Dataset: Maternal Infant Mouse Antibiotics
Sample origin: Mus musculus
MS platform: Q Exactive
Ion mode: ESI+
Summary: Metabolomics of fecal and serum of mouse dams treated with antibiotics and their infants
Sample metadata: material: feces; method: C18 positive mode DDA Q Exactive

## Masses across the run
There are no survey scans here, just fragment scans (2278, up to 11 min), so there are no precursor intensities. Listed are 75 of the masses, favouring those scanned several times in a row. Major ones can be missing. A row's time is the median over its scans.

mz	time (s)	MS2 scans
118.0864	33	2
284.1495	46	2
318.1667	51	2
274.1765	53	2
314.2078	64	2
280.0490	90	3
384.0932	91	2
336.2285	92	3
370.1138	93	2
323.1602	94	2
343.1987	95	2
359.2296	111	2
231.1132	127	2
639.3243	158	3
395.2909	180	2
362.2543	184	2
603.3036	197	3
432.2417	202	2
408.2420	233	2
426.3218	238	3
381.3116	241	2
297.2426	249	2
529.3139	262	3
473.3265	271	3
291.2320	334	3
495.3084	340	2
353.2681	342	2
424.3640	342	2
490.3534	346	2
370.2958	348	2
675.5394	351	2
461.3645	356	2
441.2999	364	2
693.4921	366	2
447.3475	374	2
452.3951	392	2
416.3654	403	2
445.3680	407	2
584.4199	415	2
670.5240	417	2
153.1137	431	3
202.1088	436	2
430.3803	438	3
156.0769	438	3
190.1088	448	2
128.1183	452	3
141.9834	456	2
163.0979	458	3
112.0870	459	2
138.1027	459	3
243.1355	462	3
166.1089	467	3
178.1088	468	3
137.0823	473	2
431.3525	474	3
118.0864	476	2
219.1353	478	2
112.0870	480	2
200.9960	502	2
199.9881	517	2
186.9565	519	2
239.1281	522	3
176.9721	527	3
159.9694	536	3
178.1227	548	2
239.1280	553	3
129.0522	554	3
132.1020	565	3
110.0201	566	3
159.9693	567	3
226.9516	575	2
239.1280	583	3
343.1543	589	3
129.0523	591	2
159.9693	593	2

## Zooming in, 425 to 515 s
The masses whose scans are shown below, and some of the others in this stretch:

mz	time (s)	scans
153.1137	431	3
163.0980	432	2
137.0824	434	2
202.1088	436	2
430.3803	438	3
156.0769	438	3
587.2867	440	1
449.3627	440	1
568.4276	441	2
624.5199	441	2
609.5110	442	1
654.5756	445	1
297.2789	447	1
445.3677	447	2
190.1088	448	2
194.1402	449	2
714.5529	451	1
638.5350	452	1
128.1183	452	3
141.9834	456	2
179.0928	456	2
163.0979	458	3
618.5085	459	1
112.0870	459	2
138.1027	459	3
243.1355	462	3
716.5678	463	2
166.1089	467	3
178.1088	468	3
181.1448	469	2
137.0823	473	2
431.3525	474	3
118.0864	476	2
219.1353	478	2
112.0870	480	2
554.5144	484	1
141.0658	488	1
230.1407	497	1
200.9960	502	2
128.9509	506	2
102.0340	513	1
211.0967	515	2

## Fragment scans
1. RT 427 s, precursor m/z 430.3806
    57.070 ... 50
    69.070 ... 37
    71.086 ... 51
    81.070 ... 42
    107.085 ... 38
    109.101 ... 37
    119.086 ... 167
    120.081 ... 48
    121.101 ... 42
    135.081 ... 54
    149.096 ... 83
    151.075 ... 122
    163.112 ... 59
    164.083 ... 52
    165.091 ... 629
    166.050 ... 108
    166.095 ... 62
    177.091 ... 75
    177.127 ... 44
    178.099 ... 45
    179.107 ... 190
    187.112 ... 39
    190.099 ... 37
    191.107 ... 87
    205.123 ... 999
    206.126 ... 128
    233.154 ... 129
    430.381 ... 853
Low-mass fragments fit 165.091 C10H13O2+, 163.112 C11H15O+, 149.096 C10H13O+, 135.081 C9H11O+, 119.086 C9H11+, 71.086 C5H11+, 57.070 C4H9+. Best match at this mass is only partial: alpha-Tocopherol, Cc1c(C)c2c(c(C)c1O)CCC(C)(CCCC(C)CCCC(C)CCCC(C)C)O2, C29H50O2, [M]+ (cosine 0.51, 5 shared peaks).

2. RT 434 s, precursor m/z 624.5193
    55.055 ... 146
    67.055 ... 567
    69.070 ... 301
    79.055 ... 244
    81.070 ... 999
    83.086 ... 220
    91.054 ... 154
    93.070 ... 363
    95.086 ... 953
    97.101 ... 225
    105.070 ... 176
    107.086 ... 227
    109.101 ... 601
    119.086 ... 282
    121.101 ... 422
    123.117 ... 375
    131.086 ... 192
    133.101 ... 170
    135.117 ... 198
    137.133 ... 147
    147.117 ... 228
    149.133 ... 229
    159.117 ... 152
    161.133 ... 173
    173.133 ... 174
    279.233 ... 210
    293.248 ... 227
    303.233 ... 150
C37H70NO6+; most likely C37H66O6 as [M+NH4]+. No structure assigned. Estimated probability 0.88.
Annotated peaks: m/z 303.233 C20H31O2+; m/z 293.248 C19H33O2+; m/z 279.233 C18H31O2+; m/z 173.133 C13H17+; m/z 161.133 C12H17+; m/z 159.117 C12H15+; m/z 149.133 C11H17+; m/z 147.117 C11H15+; m/z 137.133 C10H17+; m/z 135.117 C10H15+; m/z 133.101 C10H13+; m/z 131.086 C10H11+; m/z 123.117 C9H15+; m/z 119.086 C9H11+; m/z 109.101 C8H13+; m/z 107.086 C8H11+; m/z 105.070 C8H9+; m/z 97.101 C7H13+; m/z 95.086 C7H11+; m/z 93.070 C7H9+; m/z 91.054 C7H7+; m/z 83.086 C6H11+; m/z 81.070 C6H9+; m/z 79.055 C6H7+; m/z 69.070 C5H9+; m/z 67.055 C5H7+; m/z 55.055 C4H7+

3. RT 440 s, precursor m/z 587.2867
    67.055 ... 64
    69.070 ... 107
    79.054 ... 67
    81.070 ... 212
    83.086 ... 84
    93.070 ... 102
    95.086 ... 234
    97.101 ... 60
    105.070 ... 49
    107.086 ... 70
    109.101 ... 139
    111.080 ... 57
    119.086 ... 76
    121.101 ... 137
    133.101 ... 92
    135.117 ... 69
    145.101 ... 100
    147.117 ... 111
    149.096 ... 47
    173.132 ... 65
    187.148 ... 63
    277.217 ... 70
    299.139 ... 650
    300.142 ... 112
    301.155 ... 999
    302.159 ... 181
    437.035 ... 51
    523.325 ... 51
C33H39N4O6+; most likely C33H38N4O6 as [M+H]+. No structure assigned. Estimated probability 0.72.
Annotated peaks: m/z 301.155 C17H21N2O3+; m/z 299.139 C17H19N2O3+; m/z 277.217 C18H29O2+; m/z 187.148 C14H19+; m/z 173.132 C13H17+; m/z 149.096 C10H13O+; m/z 147.117 C11H15+; m/z 145.101 C11H13+; m/z 135.117 C10H15+; m/z 133.101 C10H13+; m/z 119.086 C9H11+; m/z 111.080 C7H11O+; m/z 109.101 C8H13+; m/z 107.086 C8H11+; m/z 105.070 C8H9+; m/z 97.101 C7H13+; m/z 95.086 C7H11+; m/z 93.070 C7H9+; m/z 83.086 C6H11+; m/z 81.070 C6H9+; m/z 79.054 C6H7+; m/z 69.070 C5H9+; m/z 67.055 C5H7+
Structure candidates for C33H38N4O6 [M+H]+, most likely first: C=Cc1c(CC2=NC(=O)C(CCC(=O)O)=C2C)[nH]c(Cc2[nH]c(CC3=NC(=O)C(CCC(=O)O)=C3C)c(C)c2CC)c1C: 0.10; CCC1=C(C)C(Cc2[nH]c(Cc3[nH]c(CC4=NC(=O)C(C)=C4CC)c(C)c3C=CC(=O)O)c(CCC(=O)O)c2C)=NC1=O: 0.06; C=CC1=C(C)C(=O)NC1=Cc1[nH]c(Cc2[nH]c(CC3=NC(=O)C(CC)=C3C)c(C)c2CCC(=O)O)c(CCC(=O)O)c1C: 0.05; other: 0.79

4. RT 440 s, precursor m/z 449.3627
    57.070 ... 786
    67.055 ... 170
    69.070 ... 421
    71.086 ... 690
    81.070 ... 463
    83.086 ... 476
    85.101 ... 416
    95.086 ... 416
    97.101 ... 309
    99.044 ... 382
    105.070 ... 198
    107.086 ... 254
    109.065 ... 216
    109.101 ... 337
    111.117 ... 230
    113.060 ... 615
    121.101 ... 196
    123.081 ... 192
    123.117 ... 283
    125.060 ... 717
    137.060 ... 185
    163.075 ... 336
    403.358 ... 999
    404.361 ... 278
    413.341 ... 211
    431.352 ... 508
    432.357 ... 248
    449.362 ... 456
Best ion formula, uncertain: C28H49O4+. Estimated probability 0.89.
Annotated peaks: m/z 449.362 precursor; m/z 431.352 C28H47O3+; m/z 413.341 C28H45O2+; m/z 403.358 C27H47O2+; m/z 163.075 C10H11O2+; m/z 137.060 C8H9O2+; m/z 125.060 C7H9O2+; m/z 123.117 C9H15+; m/z 123.081 C8H11O+; m/z 113.060 C6H9O2+; m/z 111.117 C8H15+; m/z 109.101 C8H13+; m/z 109.065 C7H9O+; m/z 107.086 C8H11+; m/z 105.070 C8H9+; m/z 99.044 C5H7O2+; m/z 97.101 C7H13+; m/z 95.086 C7H11+; m/z 85.101 C6H13+; m/z 83.086 C6H11+; m/z 81.070 C6H9+; m/z 71.086 C5H11+; m/z 69.070 C5H9+; m/z 67.055 C5H7+; m/z 57.070 C4H9+

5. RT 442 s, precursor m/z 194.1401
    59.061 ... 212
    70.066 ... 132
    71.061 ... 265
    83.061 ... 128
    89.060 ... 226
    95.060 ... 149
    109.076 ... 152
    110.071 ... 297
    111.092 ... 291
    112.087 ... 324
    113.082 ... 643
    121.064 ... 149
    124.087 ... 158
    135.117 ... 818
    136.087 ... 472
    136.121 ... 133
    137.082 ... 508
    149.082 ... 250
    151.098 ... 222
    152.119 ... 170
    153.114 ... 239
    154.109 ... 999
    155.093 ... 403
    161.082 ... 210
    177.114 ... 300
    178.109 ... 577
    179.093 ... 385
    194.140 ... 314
Best ion formula, uncertain: C9H16N5+. Estimated probability 0.57.
Annotated peaks: m/z 194.140 precursor; m/z 178.109 C8H12N5+; m/z 154.109 C6H12N5+; m/z 153.114 C7H13N4+; m/z 152.119 C8H14N3+; m/z 151.098 C7H11N4+; m/z 149.082 C7H9N4+; m/z 137.082 C6H9N4+; m/z 136.087 C7H10N3+; m/z 124.087 C6H10N3+; m/z 121.064 C6H7N3+•; m/z 113.082 C4H9N4+; m/z 112.087 C5H10N3+; m/z 111.092 C6H11N2+; m/z 110.071 C5H8N3+; m/z 109.076 C6H9N2+; m/z 95.060 C5H7N2+; m/z 83.061 C4H7N2+; m/z 71.061 C3H7N2+; m/z 70.066 C4H8N+; m/z 59.061 C2H7N2+

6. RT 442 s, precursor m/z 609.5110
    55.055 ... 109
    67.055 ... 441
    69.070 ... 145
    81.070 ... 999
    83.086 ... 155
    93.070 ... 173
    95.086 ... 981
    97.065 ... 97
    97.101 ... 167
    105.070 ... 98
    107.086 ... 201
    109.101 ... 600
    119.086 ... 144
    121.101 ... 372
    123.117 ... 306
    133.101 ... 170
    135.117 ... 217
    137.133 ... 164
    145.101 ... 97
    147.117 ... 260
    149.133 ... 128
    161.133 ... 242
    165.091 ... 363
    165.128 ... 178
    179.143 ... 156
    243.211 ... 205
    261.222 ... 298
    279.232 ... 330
Best ion formula, uncertain: C37H69O6+. Estimated probability 0.74.
Annotated peaks: m/z 279.232 C18H31O2+; m/z 261.222 C18H29O+; m/z 243.211 C18H27+; m/z 179.143 C12H19O+; m/z 165.128 C11H17O+; m/z 165.091 C10H13O2+; m/z 161.133 C12H17+; m/z 149.133 C11H17+; m/z 147.117 C11H15+; m/z 145.101 C11H13+; m/z 137.133 C10H17+; m/z 135.117 C10H15+; m/z 133.101 C10H13+; m/z 123.117 C9H15+; m/z 119.086 C9H11+; m/z 109.101 C8H13+; m/z 107.086 C8H11+; m/z 105.070 C8H9+; m/z 97.101 C7H13+; m/z 97.065 C6H9O+; m/z 95.086 C7H11+; m/z 93.070 C7H9+; m/z 83.086 C6H11+; m/z 81.070 C6H9+; m/z 69.070 C5H9+; m/z 67.055 C5H7+; m/z 55.055 C4H7+

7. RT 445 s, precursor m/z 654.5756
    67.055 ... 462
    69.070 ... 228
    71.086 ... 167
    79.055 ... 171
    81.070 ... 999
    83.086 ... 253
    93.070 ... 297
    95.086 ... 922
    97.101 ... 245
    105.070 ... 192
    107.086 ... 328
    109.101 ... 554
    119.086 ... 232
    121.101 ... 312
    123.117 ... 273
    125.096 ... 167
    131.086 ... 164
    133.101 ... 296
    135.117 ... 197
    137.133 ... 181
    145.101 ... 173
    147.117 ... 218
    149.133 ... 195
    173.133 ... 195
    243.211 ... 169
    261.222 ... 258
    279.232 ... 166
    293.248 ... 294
Low-mass fragments fit 173.133 C13H17+, 149.133 C11H17+, 147.117 C11H15+, 145.101 C11H13+, 137.133 C10H17+, 135.117 C10H15+, 133.101 C10H13+, 131.086 C10H11+, 125.096 C8H13O+, 123.117 C9H15+, 119.086 C9H11+, 109.101 C8H13+, 107.086 C8H11+, 105.070 C8H9+, 97.101 C7H13+, 95.086 C7H11+, 93.070 C7H9+, 83.086 C6H11+, 81.070 C6H9+, 79.055 C6H7+, 71.086 C5H11+, 69.070 C5H9+, 67.055 C5H7+.

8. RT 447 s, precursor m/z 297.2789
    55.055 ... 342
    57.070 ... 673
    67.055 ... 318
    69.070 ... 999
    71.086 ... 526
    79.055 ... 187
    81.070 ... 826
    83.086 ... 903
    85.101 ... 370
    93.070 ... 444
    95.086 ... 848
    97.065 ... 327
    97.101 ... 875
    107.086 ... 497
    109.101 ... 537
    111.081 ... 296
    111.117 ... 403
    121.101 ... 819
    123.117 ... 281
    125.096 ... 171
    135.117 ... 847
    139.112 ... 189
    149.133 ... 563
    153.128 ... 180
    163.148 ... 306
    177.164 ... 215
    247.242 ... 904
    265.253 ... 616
A weak lead: FA 18:1 methyl ester, C19H36O2, [M+H]+. Estimated probability 0.65.
Annotated peaks: m/z 265.253 C18H33O+; m/z 247.242 C18H31+; m/z 163.148 C12H19+; m/z 153.128 C10H17O+; m/z 149.133 C11H17+; m/z 139.112 C9H15O+; m/z 135.117 C10H15+; m/z 125.096 C8H13O+; m/z 123.117 C9H15+; m/z 111.117 C8H15+; m/z 111.081 C7H11O+; m/z 109.101 C8H13+; m/z 107.086 C8H11+; m/z 97.101 C7H13+; m/z 97.065 C6H9O+; m/z 95.086 C7H11+; m/z 93.070 C7H9+; m/z 85.101 C6H13+; m/z 83.086 C6H11+; m/z 81.070 C6H9+; m/z 79.055 C6H7+; m/z 71.086 C5H11+; m/z 69.070 C5H9+; m/z 67.055 C5H7+; m/z 57.070 C4H9+; m/z 55.055 C4H7+

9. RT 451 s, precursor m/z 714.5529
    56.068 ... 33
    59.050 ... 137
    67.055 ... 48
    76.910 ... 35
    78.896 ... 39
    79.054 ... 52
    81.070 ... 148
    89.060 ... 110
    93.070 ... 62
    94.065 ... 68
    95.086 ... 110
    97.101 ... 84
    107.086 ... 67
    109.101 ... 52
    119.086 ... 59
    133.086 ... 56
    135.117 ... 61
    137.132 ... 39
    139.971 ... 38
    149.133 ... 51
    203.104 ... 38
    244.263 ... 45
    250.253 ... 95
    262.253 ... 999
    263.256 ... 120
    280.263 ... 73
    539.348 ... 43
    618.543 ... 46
A weak lead: HexCer 34:2;O3, C40H75NO9, [M+H]+. Estimated probability 0.64.
Annotated peaks: m/z 280.263 C18H34NO+; m/z 262.253 C18H32N+; m/z 250.253 C17H32N+; m/z 244.263 C15H34NO+; m/z 149.133 C11H17+; m/z 135.117 C10H15+; m/z 119.086 C9H11+; m/z 109.101 C8H13+; m/z 107.086 C8H11+; m/z 97.101 C7H13+; m/z 95.086 C7H11+; m/z 94.065 C6H8N+; m/z 93.070 C7H9+; m/z 81.070 C6H9+; m/z 79.054 C6H7+; m/z 67.055 C5H7+; m/z 59.050 C3H7O+

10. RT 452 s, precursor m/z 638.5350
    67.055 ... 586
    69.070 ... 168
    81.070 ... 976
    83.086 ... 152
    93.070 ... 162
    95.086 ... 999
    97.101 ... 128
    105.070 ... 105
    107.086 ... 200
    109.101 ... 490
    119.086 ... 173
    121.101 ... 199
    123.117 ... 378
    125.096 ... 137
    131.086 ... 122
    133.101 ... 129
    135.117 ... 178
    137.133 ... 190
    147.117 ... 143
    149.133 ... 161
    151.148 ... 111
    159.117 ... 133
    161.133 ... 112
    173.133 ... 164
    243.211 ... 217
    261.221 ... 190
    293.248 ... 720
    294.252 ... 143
C38H72NO6+; most likely C38H68O6 as [M+NH4]+. No structure assigned. Estimated probability 0.77.
Annotated peaks: m/z 293.248 C19H33O2+; m/z 261.221 C18H29O+; m/z 243.211 C18H27+; m/z 173.133 C13H17+; m/z 161.133 C12H17+; m/z 159.117 C12H15+; m/z 151.148 C11H19+; m/z 149.133 C11H17+; m/z 147.117 C11H15+; m/z 137.133 C10H17+; m/z 135.117 C10H15+; m/z 133.101 C10H13+; m/z 131.086 C10H11+; m/z 125.096 C8H13O+; m/z 123.117 C9H15+; m/z 119.086 C9H11+; m/z 109.101 C8H13+; m/z 107.086 C8H11+; m/z 105.070 C8H9+; m/z 97.101 C7H13+; m/z 95.086 C7H11+; m/z 93.070 C7H9+; m/z 83.086 C6H11+; m/z 81.070 C6H9+; m/z 69.070 C5H9+; m/z 67.055 C5H7+

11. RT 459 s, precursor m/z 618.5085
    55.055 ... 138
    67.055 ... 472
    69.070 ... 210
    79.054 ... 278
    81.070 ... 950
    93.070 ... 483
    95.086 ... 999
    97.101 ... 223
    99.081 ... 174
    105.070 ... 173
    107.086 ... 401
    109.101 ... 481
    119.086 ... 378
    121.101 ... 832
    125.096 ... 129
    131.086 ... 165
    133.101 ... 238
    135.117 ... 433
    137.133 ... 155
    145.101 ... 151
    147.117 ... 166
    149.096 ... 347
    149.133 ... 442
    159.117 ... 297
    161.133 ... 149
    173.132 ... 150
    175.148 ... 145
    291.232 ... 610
Best ion formula, uncertain: C38H68NO5+. Estimated probability 0.56.
Annotated peaks: m/z 291.232 C19H31O2+; m/z 175.148 C13H19+; m/z 173.132 C13H17+; m/z 161.133 C12H17+; m/z 159.117 C12H15+; m/z 149.133 C11H17+; m/z 149.096 C10H13O+; m/z 147.117 C11H15+; m/z 145.101 C11H13+; m/z 137.133 C10H17+; m/z 135.117 C10H15+; m/z 133.101 C10H13+; m/z 131.086 C10H11+; m/z 125.096 C8H13O+; m/z 119.086 C9H11+; m/z 109.101 C8H13+; m/z 107.086 C8H11+; m/z 105.070 C8H9+; m/z 99.081 C6H11O+; m/z 97.101 C7H13+; m/z 95.086 C7H11+; m/z 93.070 C7H9+; m/z 81.070 C6H9+; m/z 79.054 C6H7+; m/z 69.070 C5H9+; m/z 67.055 C5H7+; m/z 55.055 C4H7+

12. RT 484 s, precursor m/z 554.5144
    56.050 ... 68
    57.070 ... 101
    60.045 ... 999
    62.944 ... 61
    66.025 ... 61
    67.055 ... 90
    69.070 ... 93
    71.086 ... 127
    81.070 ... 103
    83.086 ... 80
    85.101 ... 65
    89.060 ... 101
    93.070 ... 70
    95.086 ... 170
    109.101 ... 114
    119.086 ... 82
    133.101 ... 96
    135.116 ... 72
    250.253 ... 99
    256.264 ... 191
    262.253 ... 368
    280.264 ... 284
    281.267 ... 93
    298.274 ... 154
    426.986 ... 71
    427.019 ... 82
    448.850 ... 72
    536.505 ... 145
A weak lead: Cer 34:1;O3, C34H67NO4, [M+H]+. Estimated probability 0.62.
Annotated peaks: m/z 536.505 C34H66NO3+; m/z 298.274 C18H36NO2+; m/z 280.264 C18H34NO+; m/z 262.253 C18H32N+; m/z 256.264 C16H34NO+; m/z 250.253 C17H32N+; m/z 135.116 C10H15+; m/z 133.101 C10H13+; m/z 119.086 C9H11+; m/z 109.101 C8H13+; m/z 95.086 C7H11+; m/z 93.070 C7H9+; m/z 85.101 C6H13+; m/z 83.086 C6H11+; m/z 81.070 C6H9+; m/z 71.086 C5H11+; m/z 69.070 C5H9+; m/z 67.055 C5H7+; m/z 60.045 C2H6NO+; m/z 57.070 C4H9+; m/z 56.050 C3H6N+

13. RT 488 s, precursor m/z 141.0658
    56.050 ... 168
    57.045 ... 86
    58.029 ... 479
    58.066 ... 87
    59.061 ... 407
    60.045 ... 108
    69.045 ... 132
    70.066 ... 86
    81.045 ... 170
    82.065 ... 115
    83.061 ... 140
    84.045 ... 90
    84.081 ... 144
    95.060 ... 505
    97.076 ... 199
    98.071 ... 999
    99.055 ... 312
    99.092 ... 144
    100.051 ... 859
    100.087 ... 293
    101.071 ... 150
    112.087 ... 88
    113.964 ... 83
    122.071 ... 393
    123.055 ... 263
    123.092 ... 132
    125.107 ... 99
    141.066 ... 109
C6H9N2O2+; most likely C6H8N2O2 as [M+H]+. No structure assigned. Estimated probability 0.84.
Annotated peaks: m/z 141.066 precursor; m/z 123.055 C6H7N2O+; m/z 99.055 C4H7N2O+; m/z 97.076 C5H9N2+; m/z 95.060 C5H7N2+; m/z 84.045 C4H6NO+; m/z 83.061 C4H7N2+; m/z 82.065 C5H8N+; m/z 81.045 C4H5N2+; m/z 70.066 C4H8N+; m/z 69.045 C3H5N2+; m/z 60.045 C2H6NO+; m/z 59.061 C2H7N2+; m/z 58.066 C3H8N+; m/z 58.029 C2H4NO+; m/z 57.045 C2H5N2+; m/z 56.050 C3H6N+

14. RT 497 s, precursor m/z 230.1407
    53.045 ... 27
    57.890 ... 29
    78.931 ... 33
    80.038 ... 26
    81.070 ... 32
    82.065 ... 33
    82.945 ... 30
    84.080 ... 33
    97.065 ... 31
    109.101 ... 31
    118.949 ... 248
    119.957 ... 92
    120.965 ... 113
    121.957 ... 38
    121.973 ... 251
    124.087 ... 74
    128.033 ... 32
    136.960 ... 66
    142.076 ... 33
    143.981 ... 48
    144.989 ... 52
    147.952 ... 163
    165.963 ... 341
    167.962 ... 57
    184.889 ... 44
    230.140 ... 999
Best ion formula, uncertain: C12H16N5+. This spectrum alone may not be enough to confirm it.

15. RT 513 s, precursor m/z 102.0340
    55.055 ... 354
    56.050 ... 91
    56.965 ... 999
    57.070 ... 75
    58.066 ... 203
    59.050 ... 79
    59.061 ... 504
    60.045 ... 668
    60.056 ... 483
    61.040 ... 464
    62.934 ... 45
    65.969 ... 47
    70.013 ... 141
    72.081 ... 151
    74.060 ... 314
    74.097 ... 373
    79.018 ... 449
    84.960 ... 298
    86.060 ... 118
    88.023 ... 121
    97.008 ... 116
Unassigned.

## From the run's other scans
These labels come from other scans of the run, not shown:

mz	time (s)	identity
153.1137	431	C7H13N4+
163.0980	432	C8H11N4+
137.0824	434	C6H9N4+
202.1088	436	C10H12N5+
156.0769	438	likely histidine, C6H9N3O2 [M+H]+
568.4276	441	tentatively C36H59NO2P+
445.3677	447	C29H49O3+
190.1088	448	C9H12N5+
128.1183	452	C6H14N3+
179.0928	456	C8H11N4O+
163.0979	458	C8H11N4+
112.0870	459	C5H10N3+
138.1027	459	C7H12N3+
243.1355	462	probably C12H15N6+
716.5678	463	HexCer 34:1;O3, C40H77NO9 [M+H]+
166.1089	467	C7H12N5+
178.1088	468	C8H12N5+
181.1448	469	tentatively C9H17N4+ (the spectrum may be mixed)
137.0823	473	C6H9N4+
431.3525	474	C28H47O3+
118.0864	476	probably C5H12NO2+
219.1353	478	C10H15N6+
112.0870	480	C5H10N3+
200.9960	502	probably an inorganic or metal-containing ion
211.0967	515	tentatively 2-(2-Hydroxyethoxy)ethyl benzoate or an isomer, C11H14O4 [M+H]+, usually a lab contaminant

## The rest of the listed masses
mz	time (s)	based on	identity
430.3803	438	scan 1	unassigned
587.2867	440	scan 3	probably C33H38N4O6 [M+H]+
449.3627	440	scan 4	tentatively C28H49O4+
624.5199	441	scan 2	probably C37H66O6 [M+NH4]+
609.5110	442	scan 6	tentatively C37H69O6+
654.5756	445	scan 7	unassigned
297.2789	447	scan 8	tentatively FA 18:1 methyl ester, C19H36O2 [M+H]+
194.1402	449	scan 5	tentatively C9H16N5+
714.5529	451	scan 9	tentatively HexCer 34:2;O3, C40H75NO9 [M+H]+
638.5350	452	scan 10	probably C38H68O6 [M+NH4]+
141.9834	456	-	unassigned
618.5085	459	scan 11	tentatively C38H68NO5+
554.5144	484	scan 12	tentatively Cer 34:1;O3, C34H67NO4 [M+H]+
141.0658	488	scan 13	probably C6H8N2O2 [M+H]+
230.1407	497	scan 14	tentatively C12H16N5+
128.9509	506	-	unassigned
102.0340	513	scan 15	unassigned